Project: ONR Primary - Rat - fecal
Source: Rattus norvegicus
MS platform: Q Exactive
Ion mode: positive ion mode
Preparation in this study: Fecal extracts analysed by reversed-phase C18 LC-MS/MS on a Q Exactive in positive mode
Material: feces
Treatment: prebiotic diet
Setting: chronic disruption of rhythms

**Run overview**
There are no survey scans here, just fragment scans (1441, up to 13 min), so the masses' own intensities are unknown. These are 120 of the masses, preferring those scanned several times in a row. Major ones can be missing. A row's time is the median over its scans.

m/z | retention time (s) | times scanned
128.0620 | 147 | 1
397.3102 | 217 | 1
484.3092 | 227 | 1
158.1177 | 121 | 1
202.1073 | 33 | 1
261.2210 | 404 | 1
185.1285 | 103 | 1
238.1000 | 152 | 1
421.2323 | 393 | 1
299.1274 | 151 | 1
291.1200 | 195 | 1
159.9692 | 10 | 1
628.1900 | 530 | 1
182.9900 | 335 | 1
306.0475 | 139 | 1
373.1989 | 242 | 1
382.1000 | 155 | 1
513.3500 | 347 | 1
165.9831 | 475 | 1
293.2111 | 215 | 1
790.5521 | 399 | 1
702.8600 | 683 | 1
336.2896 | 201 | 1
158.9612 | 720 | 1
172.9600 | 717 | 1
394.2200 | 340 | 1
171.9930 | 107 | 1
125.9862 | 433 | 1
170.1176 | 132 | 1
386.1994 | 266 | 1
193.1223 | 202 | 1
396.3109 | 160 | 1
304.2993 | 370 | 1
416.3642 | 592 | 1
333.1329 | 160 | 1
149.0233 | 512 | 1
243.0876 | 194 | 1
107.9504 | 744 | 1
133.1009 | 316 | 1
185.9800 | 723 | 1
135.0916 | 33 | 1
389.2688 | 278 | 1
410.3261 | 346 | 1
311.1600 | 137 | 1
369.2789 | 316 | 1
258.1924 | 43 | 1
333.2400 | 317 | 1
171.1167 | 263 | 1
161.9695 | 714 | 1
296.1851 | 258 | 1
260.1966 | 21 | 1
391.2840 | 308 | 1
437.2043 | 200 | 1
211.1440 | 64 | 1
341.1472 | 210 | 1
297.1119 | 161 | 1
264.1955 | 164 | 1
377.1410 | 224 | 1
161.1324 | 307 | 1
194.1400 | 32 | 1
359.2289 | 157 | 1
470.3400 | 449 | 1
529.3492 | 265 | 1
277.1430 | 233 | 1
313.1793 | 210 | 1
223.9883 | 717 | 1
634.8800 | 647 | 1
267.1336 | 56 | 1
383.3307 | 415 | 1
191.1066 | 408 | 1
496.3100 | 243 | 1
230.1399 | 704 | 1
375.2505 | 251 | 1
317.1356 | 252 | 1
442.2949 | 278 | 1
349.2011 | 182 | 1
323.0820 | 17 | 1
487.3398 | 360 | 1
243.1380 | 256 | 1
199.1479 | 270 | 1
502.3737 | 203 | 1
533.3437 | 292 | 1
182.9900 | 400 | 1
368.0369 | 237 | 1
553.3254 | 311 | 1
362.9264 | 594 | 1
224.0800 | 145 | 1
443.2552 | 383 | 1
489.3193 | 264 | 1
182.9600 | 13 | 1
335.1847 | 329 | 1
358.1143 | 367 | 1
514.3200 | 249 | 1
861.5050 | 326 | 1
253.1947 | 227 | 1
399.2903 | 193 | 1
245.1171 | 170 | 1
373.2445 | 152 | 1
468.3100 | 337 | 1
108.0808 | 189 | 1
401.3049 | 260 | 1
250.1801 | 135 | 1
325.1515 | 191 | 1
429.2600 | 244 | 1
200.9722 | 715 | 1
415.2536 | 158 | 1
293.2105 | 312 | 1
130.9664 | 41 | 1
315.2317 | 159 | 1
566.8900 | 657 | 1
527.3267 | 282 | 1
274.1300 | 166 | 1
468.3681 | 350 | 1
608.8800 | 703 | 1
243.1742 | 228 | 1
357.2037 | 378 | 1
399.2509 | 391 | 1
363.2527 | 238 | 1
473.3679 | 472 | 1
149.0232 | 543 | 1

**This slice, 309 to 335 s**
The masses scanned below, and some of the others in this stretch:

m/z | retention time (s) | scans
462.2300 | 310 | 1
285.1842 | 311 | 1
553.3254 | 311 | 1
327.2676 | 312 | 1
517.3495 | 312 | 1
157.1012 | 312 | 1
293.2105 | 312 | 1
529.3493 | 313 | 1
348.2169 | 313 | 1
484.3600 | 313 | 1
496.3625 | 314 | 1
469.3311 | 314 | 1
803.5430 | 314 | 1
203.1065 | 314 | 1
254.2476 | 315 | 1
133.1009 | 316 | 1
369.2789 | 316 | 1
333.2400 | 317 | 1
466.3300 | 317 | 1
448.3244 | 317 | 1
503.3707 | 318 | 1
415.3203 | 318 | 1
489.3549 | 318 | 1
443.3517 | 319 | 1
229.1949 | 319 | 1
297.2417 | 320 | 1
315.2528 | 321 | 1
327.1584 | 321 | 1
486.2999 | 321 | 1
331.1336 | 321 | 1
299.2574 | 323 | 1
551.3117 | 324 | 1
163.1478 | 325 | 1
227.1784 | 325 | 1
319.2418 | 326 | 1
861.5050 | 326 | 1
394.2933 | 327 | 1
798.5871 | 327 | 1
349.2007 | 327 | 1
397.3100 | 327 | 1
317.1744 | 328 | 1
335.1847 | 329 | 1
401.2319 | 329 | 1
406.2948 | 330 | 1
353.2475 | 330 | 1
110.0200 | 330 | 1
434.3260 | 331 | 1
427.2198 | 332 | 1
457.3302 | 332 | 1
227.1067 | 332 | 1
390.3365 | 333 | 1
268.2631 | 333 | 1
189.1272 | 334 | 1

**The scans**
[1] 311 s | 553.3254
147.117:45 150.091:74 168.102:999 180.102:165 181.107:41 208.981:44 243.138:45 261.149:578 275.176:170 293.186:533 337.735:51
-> Fragments with one fitting formula: 150.091 C9H12NO+. Formula candidates: C32H45N2O6+ 0.09.

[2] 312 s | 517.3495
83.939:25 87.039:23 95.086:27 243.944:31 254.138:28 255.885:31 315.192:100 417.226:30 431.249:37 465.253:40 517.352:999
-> Best ion formula, uncertain: C29H50NaO6+. A better scan would help confirm this.

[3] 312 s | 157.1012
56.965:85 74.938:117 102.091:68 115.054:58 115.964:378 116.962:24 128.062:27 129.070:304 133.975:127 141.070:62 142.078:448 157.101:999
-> Best ion formula, uncertain: C12H13+.
Peak assignments: 115.054 C9H7+ loss of C3H6; 129.070 C10H9+ loss of C2H4; 141.070 C11H9+ loss of CH4; 142.078 C11H10+•; 157.101 C12H13+ (precursor)

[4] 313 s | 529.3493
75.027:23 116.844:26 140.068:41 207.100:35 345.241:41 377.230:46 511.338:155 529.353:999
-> Composition C30H50NaO6+; not identified further. A better scan would help confirm this.
Peak assignments: 207.100 C10H16NaO3+; 377.230 C20H34NaO5+; 511.338 C30H48NaO5+ loss of H2O; 529.353 C30H50NaO6+ (precursor)

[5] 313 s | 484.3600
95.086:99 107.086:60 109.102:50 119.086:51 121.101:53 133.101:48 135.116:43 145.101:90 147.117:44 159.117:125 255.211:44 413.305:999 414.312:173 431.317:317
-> Likely formula C27H46O6 ([M+NH4]+, ion C27H50NO6+). Class: Steroids and steroid derivatives.
Ranked candidates for C27H46O6 [M+NH4]+: CC(CCC(O)C(C)C(=O)O)C1CCC2C3C(O)CC4CC(O)CCC4(C)C3CC(O)C12C, p=13%; CC(CCCC(C)(O)C(=O)O)C1CCC2C3C(O)CC4CC(O)CCC4(C)C3CC(O)C12C, p=11%; CC(CCC(O)C(C)C(=O)O)C1C(O)CC2C3C(O)CC4CC(O)CCC4(C)C3CCC21C, p=3%; something else, p=73%
Peak assignments: 95.086 C7H11+; 107.086 C8H11+; 109.102 C8H13+; 119.086 C9H11+; 121.101 C9H13+; 133.101 C10H13+; 135.116 C10H15+; 145.101 C11H13+; 147.117 C11H15+; 159.117 C12H15+; 255.211 C19H27+; 413.305 C27H41O3+; 414.312 C27H42O3+•; 431.317 C27H43O4+ loss of 2 H2O + NH3

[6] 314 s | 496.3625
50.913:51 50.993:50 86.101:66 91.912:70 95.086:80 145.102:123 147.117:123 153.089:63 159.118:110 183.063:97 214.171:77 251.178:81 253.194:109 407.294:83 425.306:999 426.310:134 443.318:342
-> Likely formula C28H46O6 ([M+NH4]+, ion C28H50NO6+).
Ranked candidates for C28H46O6 [M+NH4]+: CC(CC=CC(CO)CC(=O)O)C1CCC2C3C(O)CC4CC(O)CCC4(C)C3CC(O)C12C, p=17%; something else, p=83%
Peak assignments: 95.086 C7H11+; 145.102 C11H13+; 147.117 C11H15+; 159.118 C12H15+; 253.194 C19H25+; 407.294 C28H39O2+; 425.306 C28H41O3+

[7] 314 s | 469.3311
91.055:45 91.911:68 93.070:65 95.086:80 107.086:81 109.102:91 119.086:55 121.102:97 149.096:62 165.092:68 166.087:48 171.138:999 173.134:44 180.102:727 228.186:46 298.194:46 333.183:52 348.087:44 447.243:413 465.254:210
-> Composition C30H45O4+; not identified further.

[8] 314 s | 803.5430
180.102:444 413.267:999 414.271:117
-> Composition C48H76NaO8+; not identified further.
Peak assignments: 413.267 C24H38NaO4+

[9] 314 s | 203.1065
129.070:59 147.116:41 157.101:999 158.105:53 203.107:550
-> Composition C13H15O2+; not identified further.
Peak assignments: 129.070 C10H9+ loss of C3H6O2; 147.116 C11H15+ loss of C2O2; 157.101 C12H13+ loss of CH2O2; 203.107 C13H15O2+ (precursor)

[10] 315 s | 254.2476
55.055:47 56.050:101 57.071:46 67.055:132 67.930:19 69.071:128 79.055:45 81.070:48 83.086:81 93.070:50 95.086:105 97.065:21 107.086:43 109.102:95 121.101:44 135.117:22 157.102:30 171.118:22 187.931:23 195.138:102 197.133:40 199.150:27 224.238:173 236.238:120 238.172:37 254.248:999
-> Composition C16H32NO+; not identified further.
Peak assignments: 55.055 C4H7+; 56.050 C3H6N+; 57.071 C4H9+; 67.055 C5H7+; 69.071 C5H9+; 79.055 C6H7+; 81.070 C6H9+; 83.086 C6H11+; 93.070 C7H9+; 95.086 C7H11+; 97.065 C6H9O+; 107.086 C8H11+; 109.102 C8H13+; 121.101 C9H13+; 135.117 C10H15+; 224.238 C15H30N+ loss of CH2O; 236.238 C16H30N+ loss of H2O; 254.248 C16H32NO+ (precursor)

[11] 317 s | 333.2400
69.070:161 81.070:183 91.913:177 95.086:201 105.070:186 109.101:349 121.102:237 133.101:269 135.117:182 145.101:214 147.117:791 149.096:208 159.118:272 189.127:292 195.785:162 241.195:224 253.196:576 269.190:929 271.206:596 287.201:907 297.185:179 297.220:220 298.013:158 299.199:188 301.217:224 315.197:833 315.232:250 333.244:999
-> Composition C19H34NaO3+; not identified further. Another ion of the same compound would help confirm this.

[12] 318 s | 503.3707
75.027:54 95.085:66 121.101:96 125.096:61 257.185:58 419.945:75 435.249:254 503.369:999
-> Fragments with one fitting formula: 125.096 C8H13O+, 121.101 C9H13+, 95.085 C7H11+.

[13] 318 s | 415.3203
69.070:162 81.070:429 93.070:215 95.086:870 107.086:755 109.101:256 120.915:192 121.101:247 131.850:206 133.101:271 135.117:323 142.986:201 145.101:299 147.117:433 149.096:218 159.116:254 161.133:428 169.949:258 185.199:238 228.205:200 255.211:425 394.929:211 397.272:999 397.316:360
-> Composition C27H43O3+; not identified further. Class: Steroids and steroid derivatives.
Ranked candidates for C27H42O3 [M+H]+: diosgenin, CC1CCC2(OC1)OC1CC3C4CC=C5CC(O)CCC5(C)C4CCC3(C)C1C2C, p=9%; delta7-Dafachronic acid, CC(CCCC(C)C1CCC2C3=CCC4CC(=O)CCC4(C)C3CCC21C)C(=O)O, p=4%; something else, p=87%
Peak assignments: 69.070 C5H9+; 81.070 C6H9+; 93.070 C7H9+; 95.086 C7H11+; 107.086 C8H11+; 109.101 C8H13+; 121.101 C9H13+; 133.101 C10H13+; 135.117 C10H15+; 145.101 C11H13+; 147.117 C11H15+; 149.096 C10H13O+; 161.133 C12H17+; 255.211 C19H27+

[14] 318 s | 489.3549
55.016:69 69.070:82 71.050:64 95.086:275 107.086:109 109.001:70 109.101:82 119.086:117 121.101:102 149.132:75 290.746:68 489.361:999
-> Fragments with one fitting formula: 149.132 C11H17+, 121.101 C9H13+, 119.086 C9H11+, 109.101 C8H13+, 107.086 C8H11+, 95.086 C7H11+, 71.050 C4H7O+, 69.070 C5H9+. Formula candidates: C28H50NaO5+ 0.15. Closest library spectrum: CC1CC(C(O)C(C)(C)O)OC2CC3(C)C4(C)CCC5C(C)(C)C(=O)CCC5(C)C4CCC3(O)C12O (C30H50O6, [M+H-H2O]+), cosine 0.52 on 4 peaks; too weak to name it.

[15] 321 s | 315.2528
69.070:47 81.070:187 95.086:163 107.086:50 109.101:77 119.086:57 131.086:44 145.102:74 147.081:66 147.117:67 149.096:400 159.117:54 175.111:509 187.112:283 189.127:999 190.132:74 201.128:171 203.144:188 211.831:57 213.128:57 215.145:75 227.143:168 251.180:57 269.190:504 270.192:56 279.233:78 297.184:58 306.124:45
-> Composition C18H35O4+; not identified further. A better scan would help confirm this. Much of the strong signal is not assigned to this ion.

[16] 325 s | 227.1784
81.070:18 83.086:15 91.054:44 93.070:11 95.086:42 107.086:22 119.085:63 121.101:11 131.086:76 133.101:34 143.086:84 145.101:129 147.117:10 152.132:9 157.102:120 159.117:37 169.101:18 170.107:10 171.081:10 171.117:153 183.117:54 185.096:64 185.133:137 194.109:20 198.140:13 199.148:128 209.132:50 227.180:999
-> Composition C17H23+; not identified further.
Peak assignments: 81.070 C6H9+; 83.086 C6H11+; 91.054 C7H7+; 93.070 C7H9+; 95.086 C7H11+; 107.086 C8H11+; 119.085 C9H11+; 121.101 C9H13+; 131.086 C10H11+ loss of C7H12; 133.101 C10H13+ loss of C7H10; 143.086 C11H11+ loss of C6H12; 145.101 C11H13+ loss of C6H10; 147.117 C11H15+ loss of C6H8; 157.102 C12H13+ loss of C5H10; 159.117 C12H15+ loss of C5H8; 169.101 C13H13+ loss of C4H10; 171.117 C13H15+ loss of C4H8; 183.117 C14H15+ loss of C3H8; 185.133 C14H17+ loss of C3H6; 199.148 C15H19+ loss of C2H4; 227.180 C17H23+ (precursor)

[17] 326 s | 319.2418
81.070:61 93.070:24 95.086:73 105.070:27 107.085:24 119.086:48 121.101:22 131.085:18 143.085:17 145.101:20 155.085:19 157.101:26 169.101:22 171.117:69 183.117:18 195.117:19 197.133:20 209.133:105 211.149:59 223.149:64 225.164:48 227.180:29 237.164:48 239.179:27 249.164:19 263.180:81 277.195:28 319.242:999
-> Composition C24H31+; not identified further.
Peak assignments: 81.070 C6H9+; 93.070 C7H9+; 95.086 C7H11+; 105.070 C8H9+; 107.085 C8H11+; 119.086 C9H11+; 121.101 C9H13+; 131.085 C10H11+; 143.085 C11H11+; 145.101 C11H13+; 155.085 C12H11+; 157.101 C12H13+; 169.101 C13H13+; 171.117 C13H15+; 183.117 C14H15+; 195.117 C15H15+; 197.133 C15H17+; 209.133 C16H17+; 211.149 C16H19+; 223.149 C17H19+ loss of C7H12; 225.164 C17H21+ loss of C7H10; 227.180 C17H23+ loss of C7H8; 237.164 C18H21+ loss of C6H10; 239.179 C18H23+ loss of C6H8; 249.164 C19H21+ loss of C5H10; 263.180 C20H23+ loss of C4H8; 277.195 C21H25+ loss of C3H6; 319.242 C24H31+ (precursor)

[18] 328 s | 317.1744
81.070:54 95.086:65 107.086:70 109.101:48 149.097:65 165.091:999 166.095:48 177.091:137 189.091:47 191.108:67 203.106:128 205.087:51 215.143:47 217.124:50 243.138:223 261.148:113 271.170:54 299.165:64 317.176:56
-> Composition C19H25O4+; not identified further. Class: Benzopyrans.
Peak assignments: 81.070 C6H9+; 95.086 C7H11+; 107.086 C8H11+; 109.101 C8H13+; 149.097 C10H13O+; 165.091 C10H13O2+; 177.091 C11H13O2+; 189.091 C12H13O2+; 191.108 C12H15O2+; 203.106 C13H15O2+; 215.143 C15H19O+; 243.138 C16H19O2+ loss of C3H6O2; 261.148 C16H21O3+ loss of C3H4O; 271.170 C18H23O2+ loss of CH2O2; 299.165 C19H23O3+ loss of H2O; 317.176 C19H25O4+ (precursor)

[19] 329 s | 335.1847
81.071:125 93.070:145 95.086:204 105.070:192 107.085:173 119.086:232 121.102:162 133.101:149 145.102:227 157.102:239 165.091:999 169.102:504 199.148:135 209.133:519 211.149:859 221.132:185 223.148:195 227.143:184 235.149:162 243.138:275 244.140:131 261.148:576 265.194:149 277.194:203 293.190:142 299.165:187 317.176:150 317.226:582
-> Likely formula C19H26O5 ([M+H]+, ion C19H27O5+).
Ranked candidates for C19H26O5 [M+H]+: Rubrosterone, CC12CC(O)C(O)CC1C(=O)C=C1C2CCC2(C)C(=O)CCC12O, p=32%; gibberellin A10, CC1(O)CC23CC1CCC2C12CCCC(C)(C(=O)O1)C2C3C(=O)O, p=4%; something else, p=64%
Peak assignments: 81.071 C6H9+; 93.070 C7H9+; 95.086 C7H11+; 105.070 C8H9+; 107.085 C8H11+; 119.086 C9H11+; 121.102 C9H13+; 133.101 C10H13+; 145.102 C11H13+; 157.102 C12H13+; 165.091 C10H13O2+; 169.102 C13H13+; 199.148 C15H19+; 209.133 C16H17+; 211.149 C16H19+; 221.132 C17H17+; 223.148 C17H19+; 227.143 C16H19O+; 235.149 C18H19+; 243.138 C16H19O2+ loss of C3H8O3; 261.148 C16H21O3+ loss of C3H6O2; 299.165 C19H23O3+ loss of 2 H2O; 317.176 C19H25O4+ loss of H2O

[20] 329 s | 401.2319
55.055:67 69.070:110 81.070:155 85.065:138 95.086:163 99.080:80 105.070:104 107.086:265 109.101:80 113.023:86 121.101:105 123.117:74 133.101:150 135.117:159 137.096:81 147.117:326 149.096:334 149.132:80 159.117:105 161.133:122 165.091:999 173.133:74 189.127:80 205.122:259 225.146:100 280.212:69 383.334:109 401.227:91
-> Composition C24H33O5+; not identified further. Class: Prenol lipids.
Peak assignments: 55.055 C4H7+; 69.070 C5H9+; 81.070 C6H9+; 85.065 C5H9O+; 95.086 C7H11+; 99.080 C6H11O+; 105.070 C8H9+; 107.086 C8H11+; 109.101 C8H13+; 113.023 C5H5O3+; 121.101 C9H13+; 123.117 C9H15+; 133.101 C10H13+; 135.117 C10H15+; 137.096 C9H13O+; 147.117 C11H15+; 149.096 C10H13O+; 149.132 C11H17+; 159.117 C12H15+; 161.133 C12H17+; 165.091 C10H13O2+; 173.133 C13H17+; 189.127 C13H17O+; 205.122 C13H17O2+

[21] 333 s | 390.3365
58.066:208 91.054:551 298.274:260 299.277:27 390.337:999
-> Likely formula C25H44NO2 ([M]+, ion C25H44NO2+).
Ranked candidates for C25H44NO2 [M]+: C[N+](C)(CCCCCCCCCCCCCCCC(=O)O)Cc1ccccc1 (in silico), p=20%; COC(=O)CCCCCCCCCCCCCC[N+](C)(C)Cc1ccccc1 (in silico), p=3%; something else, p=77%
Peak assignments: 58.066 C3H8N+; 91.054 C7H7+; 298.274 C18H36NO2+ loss of C7H8; 390.337 C25H44NO2+ (precursor)

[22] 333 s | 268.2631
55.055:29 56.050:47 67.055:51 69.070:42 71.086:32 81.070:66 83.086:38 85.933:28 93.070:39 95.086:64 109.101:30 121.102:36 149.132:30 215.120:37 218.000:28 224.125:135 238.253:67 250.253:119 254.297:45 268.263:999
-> Composition C17H34NO+; not identified further.
Peak assignments: 55.055 C4H7+; 56.050 C3H6N+; 67.055 C5H7+; 69.070 C5H9+; 71.086 C5H11+; 81.070 C6H9+; 83.086 C6H11+; 93.070 C7H9+; 95.086 C7H11+; 109.101 C8H13+; 121.102 C9H13+; 238.253 C16H32N+ loss of CH2O; 250.253 C17H32N+ loss of H2O; 268.263 C17H34NO+ (precursor)

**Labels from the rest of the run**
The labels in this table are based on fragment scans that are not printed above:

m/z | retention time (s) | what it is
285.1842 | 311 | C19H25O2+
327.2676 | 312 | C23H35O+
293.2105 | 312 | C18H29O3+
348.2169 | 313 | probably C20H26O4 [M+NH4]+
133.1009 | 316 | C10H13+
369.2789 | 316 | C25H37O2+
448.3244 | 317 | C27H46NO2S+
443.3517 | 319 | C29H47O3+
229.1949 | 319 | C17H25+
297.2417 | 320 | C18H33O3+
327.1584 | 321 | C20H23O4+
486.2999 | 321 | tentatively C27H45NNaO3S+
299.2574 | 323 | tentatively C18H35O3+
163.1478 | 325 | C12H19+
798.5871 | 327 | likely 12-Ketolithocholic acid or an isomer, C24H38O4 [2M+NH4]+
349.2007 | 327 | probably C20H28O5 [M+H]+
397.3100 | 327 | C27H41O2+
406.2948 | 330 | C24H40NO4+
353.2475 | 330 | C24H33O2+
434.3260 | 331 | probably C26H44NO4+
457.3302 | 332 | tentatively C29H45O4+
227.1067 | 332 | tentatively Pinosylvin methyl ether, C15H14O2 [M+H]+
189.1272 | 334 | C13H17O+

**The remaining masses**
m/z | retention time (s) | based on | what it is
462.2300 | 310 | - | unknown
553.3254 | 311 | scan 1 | unknown
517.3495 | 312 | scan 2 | tentatively C29H50NaO6+
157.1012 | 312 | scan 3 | tentatively C12H13+
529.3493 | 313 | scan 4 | probably C30H50NaO6+
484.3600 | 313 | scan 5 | probably C27H46O6 [M+NH4]+
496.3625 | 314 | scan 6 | probably C28H46O6 [M+NH4]+
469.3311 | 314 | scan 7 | probably C30H45O4+
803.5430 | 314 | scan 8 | C48H76NaO8+
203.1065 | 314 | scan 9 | C13H15O2+
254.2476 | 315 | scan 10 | C16H32NO+
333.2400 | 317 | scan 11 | probably C19H34NaO3+
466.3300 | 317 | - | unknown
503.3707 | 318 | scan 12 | unknown
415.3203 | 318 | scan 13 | C27H43O3+
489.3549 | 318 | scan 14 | unknown
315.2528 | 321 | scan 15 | probably C18H35O4+ (the spectrum may be mixed)
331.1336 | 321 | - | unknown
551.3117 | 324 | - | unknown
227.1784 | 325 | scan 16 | C17H23+
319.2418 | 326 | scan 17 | C24H31+
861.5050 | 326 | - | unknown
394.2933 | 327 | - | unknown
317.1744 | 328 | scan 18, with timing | probably [M+H-H2O]+ of the molecule that gives 335.1847 (C19H26O5)
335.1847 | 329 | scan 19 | probably C19H26O5 [M+H]+
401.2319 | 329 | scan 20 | C24H33O5+
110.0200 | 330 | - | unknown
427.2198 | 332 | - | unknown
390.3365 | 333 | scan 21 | probably C25H44NO2 [M]+
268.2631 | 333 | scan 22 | C17H34NO+

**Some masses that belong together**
- At 329 s, 2 masses probably come from one molecule, C19H26O5: 335.1847 [M+H]+ and 317.1744 [M+H-H2O]+.